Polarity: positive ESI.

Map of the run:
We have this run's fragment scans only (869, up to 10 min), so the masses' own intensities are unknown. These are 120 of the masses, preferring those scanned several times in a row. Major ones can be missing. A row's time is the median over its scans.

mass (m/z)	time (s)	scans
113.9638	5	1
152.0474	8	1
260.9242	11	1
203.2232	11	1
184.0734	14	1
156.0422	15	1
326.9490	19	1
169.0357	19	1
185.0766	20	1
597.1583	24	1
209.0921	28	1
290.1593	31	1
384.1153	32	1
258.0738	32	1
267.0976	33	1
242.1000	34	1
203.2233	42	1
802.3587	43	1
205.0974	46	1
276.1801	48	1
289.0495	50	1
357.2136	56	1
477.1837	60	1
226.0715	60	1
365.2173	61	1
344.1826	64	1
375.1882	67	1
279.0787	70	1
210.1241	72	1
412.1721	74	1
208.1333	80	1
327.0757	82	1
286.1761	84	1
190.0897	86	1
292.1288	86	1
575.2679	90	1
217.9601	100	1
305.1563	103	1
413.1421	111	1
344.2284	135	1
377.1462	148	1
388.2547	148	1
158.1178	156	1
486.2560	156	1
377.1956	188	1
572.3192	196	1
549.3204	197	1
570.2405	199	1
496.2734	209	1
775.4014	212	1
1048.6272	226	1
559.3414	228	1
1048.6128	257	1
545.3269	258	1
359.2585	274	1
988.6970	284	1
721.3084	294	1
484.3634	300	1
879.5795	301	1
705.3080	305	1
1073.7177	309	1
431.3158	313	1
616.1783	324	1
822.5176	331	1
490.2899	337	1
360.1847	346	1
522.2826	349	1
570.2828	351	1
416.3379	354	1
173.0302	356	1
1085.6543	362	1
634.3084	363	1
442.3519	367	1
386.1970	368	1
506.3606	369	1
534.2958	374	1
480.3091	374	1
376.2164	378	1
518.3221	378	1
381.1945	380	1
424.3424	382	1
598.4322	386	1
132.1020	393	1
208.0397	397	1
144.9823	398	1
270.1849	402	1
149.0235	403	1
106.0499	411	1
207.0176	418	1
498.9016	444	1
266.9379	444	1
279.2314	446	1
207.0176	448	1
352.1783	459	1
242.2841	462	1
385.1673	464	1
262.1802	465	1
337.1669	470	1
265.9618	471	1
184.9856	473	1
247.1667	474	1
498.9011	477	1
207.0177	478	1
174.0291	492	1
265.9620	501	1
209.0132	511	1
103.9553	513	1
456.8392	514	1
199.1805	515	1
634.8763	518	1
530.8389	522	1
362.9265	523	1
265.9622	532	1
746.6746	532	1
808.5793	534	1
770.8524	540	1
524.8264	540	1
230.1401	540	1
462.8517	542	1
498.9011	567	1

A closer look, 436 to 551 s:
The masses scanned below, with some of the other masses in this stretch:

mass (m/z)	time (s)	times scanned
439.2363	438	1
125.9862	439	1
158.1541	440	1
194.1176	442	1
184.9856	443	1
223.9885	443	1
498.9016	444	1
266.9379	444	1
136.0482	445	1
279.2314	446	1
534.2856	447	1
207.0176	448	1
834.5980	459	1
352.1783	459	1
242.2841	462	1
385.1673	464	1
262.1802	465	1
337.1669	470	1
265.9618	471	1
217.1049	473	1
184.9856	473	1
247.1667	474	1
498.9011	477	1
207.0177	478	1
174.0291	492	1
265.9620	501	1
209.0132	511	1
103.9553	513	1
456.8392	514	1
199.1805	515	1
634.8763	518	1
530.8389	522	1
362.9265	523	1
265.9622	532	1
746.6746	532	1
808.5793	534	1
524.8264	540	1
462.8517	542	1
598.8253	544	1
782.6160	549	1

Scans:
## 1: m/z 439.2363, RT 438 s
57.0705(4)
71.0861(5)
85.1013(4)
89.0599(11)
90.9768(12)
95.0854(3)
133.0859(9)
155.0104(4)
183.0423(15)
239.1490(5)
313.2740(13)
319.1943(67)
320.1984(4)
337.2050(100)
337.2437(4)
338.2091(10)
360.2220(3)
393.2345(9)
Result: Formula candidates: C20H41O6P2+ 0.16. Low-mass fragments fit 133.0859 C6H13O3+, 89.0599 C4H9O2+.

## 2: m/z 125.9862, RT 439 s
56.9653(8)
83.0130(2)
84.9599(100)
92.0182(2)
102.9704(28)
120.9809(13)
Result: Probably not a sample metabolite as such: calcium adduct ion, CaC3H4NO2+.

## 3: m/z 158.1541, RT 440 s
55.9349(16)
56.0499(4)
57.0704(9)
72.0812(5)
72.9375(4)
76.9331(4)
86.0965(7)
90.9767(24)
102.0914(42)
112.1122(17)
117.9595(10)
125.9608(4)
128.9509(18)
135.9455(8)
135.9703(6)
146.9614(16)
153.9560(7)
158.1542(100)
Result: C9H20NO+; most likely C9H19NO as [M+H]+. No structure assigned.

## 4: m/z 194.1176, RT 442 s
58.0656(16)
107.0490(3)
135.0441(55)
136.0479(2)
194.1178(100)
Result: [M]+ of C11H16NO2; best candidate, uncertain: (4-carboxyphenyl)methyl-trimethylazanium, C[N+](C)(C)Cc1ccc(C(=O)O)cc1.
Possible structures for C11H16NO2 [M]+ (probability):
0.58 (4-carboxyphenyl)methyl-trimethylazanium, C[N+](C)(C)Cc1ccc(C(=O)O)cc1
0.06 (3-carboxyphenyl)methyl-trimethylazanium, C[N+](C)(C)Cc1cccc(C(=O)O)c1
0.36 something else
Assigned peaks:
58.0656 = C3H8N+
107.0490 = C7H7O+
135.0441 = C8H7O2+
194.1178 = precursor

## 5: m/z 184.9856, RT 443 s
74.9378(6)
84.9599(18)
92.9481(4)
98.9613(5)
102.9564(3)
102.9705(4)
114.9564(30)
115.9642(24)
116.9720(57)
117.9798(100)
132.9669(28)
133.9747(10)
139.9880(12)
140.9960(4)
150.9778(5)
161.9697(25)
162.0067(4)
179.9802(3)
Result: Reads as inorganic or metal-containing ion.

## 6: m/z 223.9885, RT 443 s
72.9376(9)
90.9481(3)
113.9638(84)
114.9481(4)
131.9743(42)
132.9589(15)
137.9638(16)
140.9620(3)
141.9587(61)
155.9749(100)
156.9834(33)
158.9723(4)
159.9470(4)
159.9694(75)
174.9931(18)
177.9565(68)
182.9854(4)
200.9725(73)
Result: Reads as inorganic or metal-containing ion.

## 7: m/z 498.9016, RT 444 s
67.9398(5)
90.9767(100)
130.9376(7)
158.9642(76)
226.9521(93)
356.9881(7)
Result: Reads as salt cluster ion.

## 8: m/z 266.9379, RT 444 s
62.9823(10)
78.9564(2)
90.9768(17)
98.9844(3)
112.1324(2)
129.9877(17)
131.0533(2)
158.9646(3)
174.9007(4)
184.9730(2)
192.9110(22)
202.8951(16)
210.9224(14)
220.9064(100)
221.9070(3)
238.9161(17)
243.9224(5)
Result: Reads as inorganic or metal-containing ion.

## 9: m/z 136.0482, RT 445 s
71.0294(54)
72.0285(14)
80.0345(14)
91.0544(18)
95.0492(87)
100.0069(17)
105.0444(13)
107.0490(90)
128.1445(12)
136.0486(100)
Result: Ion formula probably C4H7N3NaO+. Another ion of the same compound would help confirm this.

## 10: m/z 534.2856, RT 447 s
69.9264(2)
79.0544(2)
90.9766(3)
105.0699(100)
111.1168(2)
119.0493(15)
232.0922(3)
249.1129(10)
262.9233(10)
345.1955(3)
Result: Formula candidates: C22H49NO9PS+ 0.81; C27H45NNaO6S+ 0.12. Top candidate: [M+H]+ of C22H48NO9PS. Under C22H49NO9PS+: assigned product ions: 249.1129 C14H17O4+, 119.0493 C8H7O+, 105.0699 C8H9+.

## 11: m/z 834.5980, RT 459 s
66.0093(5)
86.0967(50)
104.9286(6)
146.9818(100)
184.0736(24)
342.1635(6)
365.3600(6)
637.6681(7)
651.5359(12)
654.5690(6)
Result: Ion formula probably C46H86NNaO8P+. Class: Glycerophospholipids.
Assigned peaks:
86.0967 = C5H12N+
146.9818 = C2H5NaO4P+

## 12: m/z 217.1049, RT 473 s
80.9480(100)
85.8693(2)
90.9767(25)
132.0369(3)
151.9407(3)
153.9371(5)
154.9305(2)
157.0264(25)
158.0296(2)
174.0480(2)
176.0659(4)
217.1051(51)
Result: Reads as inorganic or metal-containing ion.

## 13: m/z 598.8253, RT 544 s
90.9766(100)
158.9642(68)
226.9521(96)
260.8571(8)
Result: Reads as inorganic or metal-containing ion. A better scan would help confirm this.

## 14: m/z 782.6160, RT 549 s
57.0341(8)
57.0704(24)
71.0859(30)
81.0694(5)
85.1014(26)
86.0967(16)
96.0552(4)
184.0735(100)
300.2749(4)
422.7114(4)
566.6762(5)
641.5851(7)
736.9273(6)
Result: Low-mass fragments fit 86.0967 C5H12N+, 85.1014 C6H13+, 71.0859 C5H11+, 57.0704 C4H9+, 57.0341 C3H5O+.

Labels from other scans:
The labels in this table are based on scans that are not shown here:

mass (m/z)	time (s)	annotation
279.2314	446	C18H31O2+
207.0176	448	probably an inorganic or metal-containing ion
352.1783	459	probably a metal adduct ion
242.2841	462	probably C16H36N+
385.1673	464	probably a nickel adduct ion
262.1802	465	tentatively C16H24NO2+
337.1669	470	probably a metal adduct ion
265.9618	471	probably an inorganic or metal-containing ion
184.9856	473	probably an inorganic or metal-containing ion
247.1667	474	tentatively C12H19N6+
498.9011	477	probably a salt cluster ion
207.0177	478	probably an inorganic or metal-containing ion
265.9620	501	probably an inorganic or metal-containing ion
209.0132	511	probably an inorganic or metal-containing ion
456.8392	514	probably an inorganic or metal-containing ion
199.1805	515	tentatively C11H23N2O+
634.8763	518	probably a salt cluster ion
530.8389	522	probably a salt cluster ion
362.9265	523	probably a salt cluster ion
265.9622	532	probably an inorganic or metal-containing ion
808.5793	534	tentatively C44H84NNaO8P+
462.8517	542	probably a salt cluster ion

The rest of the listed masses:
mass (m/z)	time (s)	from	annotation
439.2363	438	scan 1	no label
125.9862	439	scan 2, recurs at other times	probably a calcium adduct ion (perhaps background, or a peak's tail)
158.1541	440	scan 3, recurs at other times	probably C9H19NO [M+H]+ (perhaps background, or a peak's tail)
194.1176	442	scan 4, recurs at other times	tentatively (4-carboxyphenyl)methyl-trimethylazanium, C11H16NO2 [M]+, usually a lab contaminant (perhaps background, or a peak's tail)
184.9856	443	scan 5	probably an inorganic or metal-containing ion
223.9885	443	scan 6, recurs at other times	probably an inorganic or metal-containing ion (perhaps background, or a peak's tail)
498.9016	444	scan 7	probably a salt cluster ion
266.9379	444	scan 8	probably an inorganic or metal-containing ion
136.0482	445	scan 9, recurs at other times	tentatively C4H7N3NaO+ (perhaps background, or a peak's tail)
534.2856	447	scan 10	no label
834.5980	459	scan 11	tentatively C46H86NNaO8P+
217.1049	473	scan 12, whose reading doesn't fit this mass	no label
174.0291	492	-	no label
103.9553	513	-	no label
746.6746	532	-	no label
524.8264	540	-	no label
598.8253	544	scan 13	probably an inorganic or metal-containing ion
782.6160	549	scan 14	no label